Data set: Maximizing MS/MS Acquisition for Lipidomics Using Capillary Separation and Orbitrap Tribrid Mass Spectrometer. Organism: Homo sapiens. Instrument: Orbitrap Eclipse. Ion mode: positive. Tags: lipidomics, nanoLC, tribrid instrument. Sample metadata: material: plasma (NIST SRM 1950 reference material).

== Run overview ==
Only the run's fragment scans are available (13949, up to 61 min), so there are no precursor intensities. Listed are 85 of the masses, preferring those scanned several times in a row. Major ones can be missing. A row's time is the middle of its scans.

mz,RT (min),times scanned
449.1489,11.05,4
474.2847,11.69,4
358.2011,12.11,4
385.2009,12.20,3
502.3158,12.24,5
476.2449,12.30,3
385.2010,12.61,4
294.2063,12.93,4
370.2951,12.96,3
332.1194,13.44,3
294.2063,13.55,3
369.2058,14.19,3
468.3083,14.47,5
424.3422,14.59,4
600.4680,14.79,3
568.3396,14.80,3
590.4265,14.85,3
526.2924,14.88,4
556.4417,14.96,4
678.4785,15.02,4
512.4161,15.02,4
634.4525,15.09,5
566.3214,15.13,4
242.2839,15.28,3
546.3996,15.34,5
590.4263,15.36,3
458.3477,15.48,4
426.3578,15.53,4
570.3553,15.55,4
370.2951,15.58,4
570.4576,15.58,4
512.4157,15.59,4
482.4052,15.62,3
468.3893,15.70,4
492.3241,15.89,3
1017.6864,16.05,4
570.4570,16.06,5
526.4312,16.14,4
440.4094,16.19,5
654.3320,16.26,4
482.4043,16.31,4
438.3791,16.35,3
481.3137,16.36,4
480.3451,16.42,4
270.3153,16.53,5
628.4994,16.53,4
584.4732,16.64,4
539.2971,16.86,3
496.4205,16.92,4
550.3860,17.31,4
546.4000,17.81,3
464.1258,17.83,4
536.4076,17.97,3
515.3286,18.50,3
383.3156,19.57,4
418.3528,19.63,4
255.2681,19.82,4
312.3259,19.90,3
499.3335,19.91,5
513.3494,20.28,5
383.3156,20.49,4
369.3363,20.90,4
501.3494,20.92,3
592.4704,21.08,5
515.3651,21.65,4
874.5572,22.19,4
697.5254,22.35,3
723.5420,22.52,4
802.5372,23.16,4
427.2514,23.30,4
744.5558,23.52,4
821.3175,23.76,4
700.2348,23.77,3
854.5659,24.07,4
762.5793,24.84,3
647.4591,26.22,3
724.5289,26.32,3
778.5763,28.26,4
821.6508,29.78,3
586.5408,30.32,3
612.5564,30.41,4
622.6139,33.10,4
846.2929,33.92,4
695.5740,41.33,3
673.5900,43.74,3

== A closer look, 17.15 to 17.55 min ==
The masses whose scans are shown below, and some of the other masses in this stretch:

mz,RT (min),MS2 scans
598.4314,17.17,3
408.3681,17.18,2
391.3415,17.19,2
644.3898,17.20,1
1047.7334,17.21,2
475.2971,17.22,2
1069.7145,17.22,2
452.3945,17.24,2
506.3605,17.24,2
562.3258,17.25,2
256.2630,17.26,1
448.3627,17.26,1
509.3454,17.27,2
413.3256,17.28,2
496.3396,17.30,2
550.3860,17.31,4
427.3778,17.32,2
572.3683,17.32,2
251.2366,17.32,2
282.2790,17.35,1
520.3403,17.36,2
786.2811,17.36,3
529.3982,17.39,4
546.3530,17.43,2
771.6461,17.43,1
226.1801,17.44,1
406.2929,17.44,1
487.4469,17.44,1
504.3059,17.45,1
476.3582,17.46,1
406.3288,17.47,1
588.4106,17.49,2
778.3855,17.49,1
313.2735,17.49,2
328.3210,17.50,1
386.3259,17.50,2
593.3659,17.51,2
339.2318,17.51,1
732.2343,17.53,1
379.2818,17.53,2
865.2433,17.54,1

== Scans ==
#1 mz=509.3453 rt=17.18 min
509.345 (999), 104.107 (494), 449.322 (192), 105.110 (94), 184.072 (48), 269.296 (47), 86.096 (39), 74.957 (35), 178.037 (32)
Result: Tentative composition C27H50NaO7+. Another ion of the same compound would help confirm this.

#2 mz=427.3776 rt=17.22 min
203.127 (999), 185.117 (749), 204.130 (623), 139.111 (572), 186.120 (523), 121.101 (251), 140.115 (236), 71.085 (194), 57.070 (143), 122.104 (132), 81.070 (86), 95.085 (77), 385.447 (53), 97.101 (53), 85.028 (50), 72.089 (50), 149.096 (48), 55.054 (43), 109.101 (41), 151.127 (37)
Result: Likely formula C26H50O4 ([M+H]+, ion C26H51O4+). Confidence 0.99. Class: Fatty Acyls.
Peak assignments: 55.054 C4H7+ | 57.070 C4H9+ | 71.085 C5H11+ | 81.070 C6H9+ | 85.028 C4H5O2+ | 95.085 C7H11+ | 97.101 C7H13+ | 109.101 C8H13+ | 121.101 C9H13+ | 139.111 C9H15O+ | 149.096 C10H13O+ | 185.117 C10H17O3+ | 203.127 C10H19O4+
Structure candidates for C26H50O4 [M+H]+, most likely first: bis (2ethylhexyl) sebacate, CCCCC(CC)COC(=O)CCCCCCCCC(=O)OCC(CC)CCCC: 0.10 | Dioctyl sebacate, CCCCCCCCOC(=O)CCCCCCCCC(=O)OCCCCCCCC: 0.10 | bis(6-methylheptyl) decanedioate, CC(C)CCCCCOC(=O)CCCCCCCCC(=O)OCCCCCC(C)C: 0.03 | something else: 0.77

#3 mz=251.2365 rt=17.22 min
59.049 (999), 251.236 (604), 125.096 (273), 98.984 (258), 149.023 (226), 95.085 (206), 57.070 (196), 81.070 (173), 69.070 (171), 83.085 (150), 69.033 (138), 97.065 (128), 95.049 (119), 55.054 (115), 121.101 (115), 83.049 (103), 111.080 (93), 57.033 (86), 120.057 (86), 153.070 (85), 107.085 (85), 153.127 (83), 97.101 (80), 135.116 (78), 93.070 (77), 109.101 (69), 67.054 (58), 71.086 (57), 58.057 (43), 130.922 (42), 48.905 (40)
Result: Tentative composition C17H31O+. A better scan would help confirm this. Confidence 0.77.
Peak assignments: 55.054 C4H7+ | 57.033 C3H5O+ | 57.070 C4H9+ | 59.049 C3H7O+ | 67.054 C5H7+ | 69.033 C4H5O+ | 69.070 C5H9+ | 71.086 C5H11+ | 81.070 C6H9+ | 83.049 C5H7O+ | 83.085 C6H11+ | 93.070 C7H9+ | 95.049 C6H7O+ | 95.085 C7H11+ | 97.065 C6H9O+ | 97.101 C7H13+ | 107.085 C8H11+ | 109.101 C8H13+ | 111.080 C7H11O+ | 121.101 C9H13+ | 125.096 C8H13O+ | 135.116 C10H15+ | 153.127 C10H17O+ (loss of C7H14) | 251.236 precursor
Structure candidates for C17H30O [M+H]+, most likely first: 5,5-dimethyl-3-nonylcyclohex-2-en-1-one, CCCCCCCCCC1=CC(=O)CC(C)(C)C1: 0.32 | something else: 0.68

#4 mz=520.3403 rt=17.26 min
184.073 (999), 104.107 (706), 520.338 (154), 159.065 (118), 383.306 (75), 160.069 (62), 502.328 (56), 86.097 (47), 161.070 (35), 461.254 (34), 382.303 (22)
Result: [M+H]+ of LPC 18:2, C26H50NO7P (rule-based lipid annotation).
Peak assignments: 86.097 C5H12N+ | 104.107 C5H14NO+ | 159.065 C7H11O4+ | 184.073 C5H15NO4P+ | 502.328 C26H49NO6P+ (loss of H2O) | 520.338 precursor

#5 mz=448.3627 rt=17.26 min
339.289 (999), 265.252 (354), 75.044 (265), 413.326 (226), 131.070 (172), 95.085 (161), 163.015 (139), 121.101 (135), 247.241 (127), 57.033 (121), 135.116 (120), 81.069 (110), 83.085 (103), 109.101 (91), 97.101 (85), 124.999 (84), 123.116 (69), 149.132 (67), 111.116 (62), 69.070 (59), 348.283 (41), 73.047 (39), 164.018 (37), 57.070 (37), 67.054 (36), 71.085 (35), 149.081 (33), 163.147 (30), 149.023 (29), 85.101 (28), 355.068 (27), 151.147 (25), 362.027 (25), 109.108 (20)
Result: Tentatively CCCCCCCCC=CCCCCCCCC(=O)OC(CO)COCC(O)CO or a related isomer (C24H46O6, [M+NH4]+). Confidence 0.50. Class: Glycerolipids.
Peak assignments: 57.033 C3H5O+ | 69.070 C5H9+ | 75.044 C3H7O2+ | 81.069 C6H9+ | 83.085 C6H11+ | 95.085 C7H11+ | 97.101 C7H13+ | 109.101 C8H13+ | 111.116 C8H15+ | 121.101 C9H13+ | 123.116 C9H15+ | 131.070 C6H11O3+ | 135.116 C10H15+ | 149.132 C11H17+ | 339.289 C21H39O3+ | 413.326 C24H45O5+ (loss of H2O + NH3)

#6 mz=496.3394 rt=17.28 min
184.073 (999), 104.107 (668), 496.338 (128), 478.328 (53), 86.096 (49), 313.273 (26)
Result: Fragments are those of a lysophosphatidylcholine. Mass fits LPC 16:0, C24H50NO7P, as [M+H]+.
Peak assignments: 86.096 C5H12N+ | 104.107 C5H14NO+ | 184.073 C5H15NO4P+ | 478.328 C24H49NO6P+ (loss of H2O) | 496.338 precursor

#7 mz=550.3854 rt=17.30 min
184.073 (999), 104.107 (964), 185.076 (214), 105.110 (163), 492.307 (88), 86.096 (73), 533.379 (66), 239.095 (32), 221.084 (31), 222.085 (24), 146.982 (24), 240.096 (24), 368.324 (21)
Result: Tentatively the lipid LPC 20:1 (C28H56NO7P, [M+H]+). Confidence 0.57.
Peak assignments: 86.096 C5H12N+ | 104.107 C5H14NO+ | 184.073 C5H15NO4P+ | 492.307 C24H47NO7P+ (loss of C4H10)

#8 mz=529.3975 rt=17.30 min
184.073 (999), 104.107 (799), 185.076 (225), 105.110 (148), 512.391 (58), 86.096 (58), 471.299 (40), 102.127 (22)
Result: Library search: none. Formula candidates: C25H58N2O7P+ 0.24. Fragments with one fitting formula: 104.107 C5H14NO+, 86.096 C5H12N+.

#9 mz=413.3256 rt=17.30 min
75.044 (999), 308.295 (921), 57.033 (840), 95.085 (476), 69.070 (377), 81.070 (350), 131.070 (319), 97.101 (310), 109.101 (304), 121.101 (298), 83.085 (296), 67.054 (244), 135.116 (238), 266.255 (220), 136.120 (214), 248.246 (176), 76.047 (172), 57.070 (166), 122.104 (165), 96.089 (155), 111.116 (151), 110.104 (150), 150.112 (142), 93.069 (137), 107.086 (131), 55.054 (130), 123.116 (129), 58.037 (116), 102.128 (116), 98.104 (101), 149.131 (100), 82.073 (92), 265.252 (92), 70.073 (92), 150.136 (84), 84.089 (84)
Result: Comes out with scan 5, and the two masses fit one molecule, C24H46O6, as [M+NH4]+ there and [M+H-H2O]+ here. That would make the ion C24H45O5+.
Peak assignments: 55.054 C4H7+ | 57.033 C3H5O+ | 57.070 C4H9+ | 67.054 C5H7+ | 69.070 C5H9+ | 75.044 C3H7O2+ | 81.070 C6H9+ | 83.085 C6H11+ | 93.069 C7H9+ | 95.085 C7H11+ | 97.101 C7H13+ | 107.086 C8H11+ | 109.101 C8H13+ | 111.116 C8H15+ | 121.101 C9H13+ | 123.116 C9H15+ | 131.070 C6H11O3+ | 135.116 C10H15+ | 149.131 C11H17+ | 265.252 C18H33O+

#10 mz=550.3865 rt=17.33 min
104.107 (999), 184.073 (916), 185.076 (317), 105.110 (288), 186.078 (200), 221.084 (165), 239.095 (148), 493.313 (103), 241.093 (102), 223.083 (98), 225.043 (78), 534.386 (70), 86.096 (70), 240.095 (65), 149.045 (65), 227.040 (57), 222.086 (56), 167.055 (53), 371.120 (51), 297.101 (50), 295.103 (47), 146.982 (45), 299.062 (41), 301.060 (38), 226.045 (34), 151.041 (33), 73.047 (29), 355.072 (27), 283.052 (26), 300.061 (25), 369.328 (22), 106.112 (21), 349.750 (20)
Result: Tentatively the lipid LPC 20:1 (C28H56NO7P, [M+H]+). Confidence 0.55.
Peak assignments: 86.096 C5H12N+ | 104.107 C5H14NO+ | 184.073 C5H15NO4P+

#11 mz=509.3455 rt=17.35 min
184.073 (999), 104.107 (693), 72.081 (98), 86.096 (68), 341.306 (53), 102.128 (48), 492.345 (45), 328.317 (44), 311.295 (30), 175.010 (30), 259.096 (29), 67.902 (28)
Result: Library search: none. No confident formula. Fragments with one fitting formula: 104.107 C5H14NO+, 86.096 C5H12N+, 72.081 C4H10N+.

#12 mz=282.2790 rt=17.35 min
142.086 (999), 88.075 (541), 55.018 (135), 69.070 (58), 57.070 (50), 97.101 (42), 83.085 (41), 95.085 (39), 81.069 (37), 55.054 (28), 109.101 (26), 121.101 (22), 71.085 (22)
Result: Tentative composition C18H36NO+. A better scan would help confirm this. Some main peaks are unassigned, so the spectrum may be mixed.

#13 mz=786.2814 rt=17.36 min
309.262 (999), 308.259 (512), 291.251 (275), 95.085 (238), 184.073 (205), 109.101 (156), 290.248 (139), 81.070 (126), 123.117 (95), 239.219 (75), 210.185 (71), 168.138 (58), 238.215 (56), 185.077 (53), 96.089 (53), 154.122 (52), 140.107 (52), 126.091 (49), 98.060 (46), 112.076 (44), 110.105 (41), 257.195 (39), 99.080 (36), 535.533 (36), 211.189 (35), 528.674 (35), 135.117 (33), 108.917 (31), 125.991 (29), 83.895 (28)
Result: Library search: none. No confident formula. Fragments with one fitting formula: 168.138 C10H18NO+, 154.122 C9H16NO+, 140.107 C8H14NO+, 123.117 C9H15+, 109.101 C8H13+, 95.085 C7H11+, 81.070 C6H9+.

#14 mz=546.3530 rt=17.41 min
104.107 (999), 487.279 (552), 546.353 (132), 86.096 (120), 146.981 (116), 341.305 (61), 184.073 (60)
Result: Likely formula C26H54NO7P ([M+Na]+, ion C26H54NNaO7P+). Confidence 0.97. Class: Glycerophospholipids.
Peak assignments: 86.096 C5H12N+ | 104.107 C5H14NO+ | 146.981 C2H5NaO4P+ | 487.279 C23H45NaO7P+ (loss of C3H9N) | 546.353 precursor

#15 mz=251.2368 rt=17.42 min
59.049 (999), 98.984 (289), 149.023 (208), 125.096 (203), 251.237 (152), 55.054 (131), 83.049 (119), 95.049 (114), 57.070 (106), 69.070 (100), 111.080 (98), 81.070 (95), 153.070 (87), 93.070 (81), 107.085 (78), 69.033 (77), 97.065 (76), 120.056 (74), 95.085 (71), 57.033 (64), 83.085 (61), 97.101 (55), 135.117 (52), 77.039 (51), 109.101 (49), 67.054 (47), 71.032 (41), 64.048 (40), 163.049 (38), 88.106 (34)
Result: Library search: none. Formula candidates: C17H31O+ 0.66. If C17H31O+: fragments: 135.117 C10H15+, 125.096 C8H13O+, 111.080 C7H11O+, 109.101 C8H13+, 107.085 C8H11+, 97.101 C7H13+, 97.065 C6H9O+, 95.085 C7H11+, 95.049 C6H7O+, 93.070 C7H9+, 83.085 C6H11+, 83.049 C5H7O+, 81.070 C6H9+, 77.039 C6H5+, 69.070 C5H9+, 69.033 C4H5O+, 67.054 C5H7+, 59.049 C3H7O+, 57.070 C4H9+, 57.033 C3H5O+, 55.054 C4H7+.

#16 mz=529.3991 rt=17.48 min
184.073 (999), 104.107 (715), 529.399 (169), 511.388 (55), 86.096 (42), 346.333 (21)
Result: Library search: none. Formula candidates: C32H53N2O4+ 0.71. If C32H53N2O4+: fragment formulas: 511.388 C32H51N2O3+, 104.107 C5H14NO+, 86.096 C5H12N+.

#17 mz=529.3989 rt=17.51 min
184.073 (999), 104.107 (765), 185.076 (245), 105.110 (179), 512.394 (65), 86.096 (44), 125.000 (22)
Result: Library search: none. Formula candidates: C25H58N2O7P+ 0.08. Fragments with one fitting formula: 104.107 C5H14NO+.

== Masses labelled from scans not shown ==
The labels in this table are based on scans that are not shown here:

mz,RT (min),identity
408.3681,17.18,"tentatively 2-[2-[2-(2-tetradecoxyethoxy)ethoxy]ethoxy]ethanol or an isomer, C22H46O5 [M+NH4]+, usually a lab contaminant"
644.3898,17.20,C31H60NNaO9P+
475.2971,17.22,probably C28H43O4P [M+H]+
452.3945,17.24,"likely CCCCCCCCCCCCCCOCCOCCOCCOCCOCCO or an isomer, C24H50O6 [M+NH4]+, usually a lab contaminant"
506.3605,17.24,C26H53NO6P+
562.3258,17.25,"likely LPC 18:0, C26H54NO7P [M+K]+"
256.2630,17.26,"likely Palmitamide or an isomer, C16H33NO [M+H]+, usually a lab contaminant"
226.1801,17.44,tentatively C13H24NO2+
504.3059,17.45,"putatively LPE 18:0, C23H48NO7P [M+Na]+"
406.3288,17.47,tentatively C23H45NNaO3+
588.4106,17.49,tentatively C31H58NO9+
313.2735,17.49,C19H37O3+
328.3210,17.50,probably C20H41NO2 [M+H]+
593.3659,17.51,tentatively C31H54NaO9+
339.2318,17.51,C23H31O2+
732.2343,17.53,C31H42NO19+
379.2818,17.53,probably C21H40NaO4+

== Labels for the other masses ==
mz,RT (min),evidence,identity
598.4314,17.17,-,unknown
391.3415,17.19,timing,"probably [M+H]+ of the molecule that gives 408.3681 (C22H46O5), usually a lab contaminant"
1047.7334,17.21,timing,probably [2M+H]+ of the molecule that gives 562.3258 (likely LPC 18:0)
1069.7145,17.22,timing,probably [2M+Na]+ of the molecule that gives 562.3258 (likely LPC 18:0)
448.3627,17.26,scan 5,"tentatively CCCCCCCCC=CCCCCCCCC(=O)OC(CO)COCC(O)CO or an isomer, C24H46O6 [M+NH4]+"
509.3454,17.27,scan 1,tentatively C27H50NaO7+
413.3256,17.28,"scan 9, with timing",probably [M+H-H2O]+ of the molecule that gives 448.3627 (tentatively CCCCCCCCC=CCCCCCCCC(=O)OC(CO)COCC(O)CO or an isomer)
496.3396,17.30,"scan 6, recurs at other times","LPC 16:0, C24H50NO7P [M+H]+ (perhaps background, or a peak's tail)"
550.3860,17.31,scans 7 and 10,"tentatively LPC 20:1, C28H56NO7P [M+H]+"
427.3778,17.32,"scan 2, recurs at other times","probably C26H50O4 [M+H]+ (perhaps background, or a peak's tail)"
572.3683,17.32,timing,probably [M+Na]+ of the molecule that gives 550.3860 (tentatively LPC 20:1)
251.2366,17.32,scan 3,tentatively C17H31O+
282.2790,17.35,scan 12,tentatively C18H36NO+ (the spectrum may be mixed)
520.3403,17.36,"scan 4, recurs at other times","LPC 18:2, C26H50NO7P [M+H]+ (perhaps background, or a peak's tail)"
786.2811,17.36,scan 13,unknown
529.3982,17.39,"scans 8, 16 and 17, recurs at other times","unknown (perhaps background, or a peak's tail)"
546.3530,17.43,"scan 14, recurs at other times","probably C26H54NO7P [M+Na]+ (perhaps background, or a peak's tail)"
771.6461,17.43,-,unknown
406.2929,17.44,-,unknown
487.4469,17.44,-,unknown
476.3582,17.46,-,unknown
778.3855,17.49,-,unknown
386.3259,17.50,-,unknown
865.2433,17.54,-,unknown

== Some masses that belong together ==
- At 17.18 min, 2 masses probably come from one molecule, tentatively 2-[2-[2-(2-tetradecoxyethoxy)ethoxy]ethoxy]ethanol or an isomer (C22H46O5), usually a lab contaminant: 408.3681 [M+NH4]+ and 391.3415 [M+H]+.
- At 17.25 min, 3 masses probably come from one molecule, likely LPC 18:0 (C26H54NO7P): 562.3258 [M+K]+, 1047.7334 [2M+H]+ and 1069.7145 [2M+Na]+.
- At 17.26 min, 2 masses probably come from one molecule, tentatively CCCCCCCCC=CCCCCCCCC(=O)OC(CO)COCC(O)CO or an isomer (C24H46O6): 448.3627 [M+NH4]+ and 413.3256 [M+H-H2O]+.
- At 17.31 min, 2 masses probably come from one molecule, tentatively LPC 20:1 (C28H56NO7P): 550.3860 [M+H]+ and 572.3683 [M+Na]+.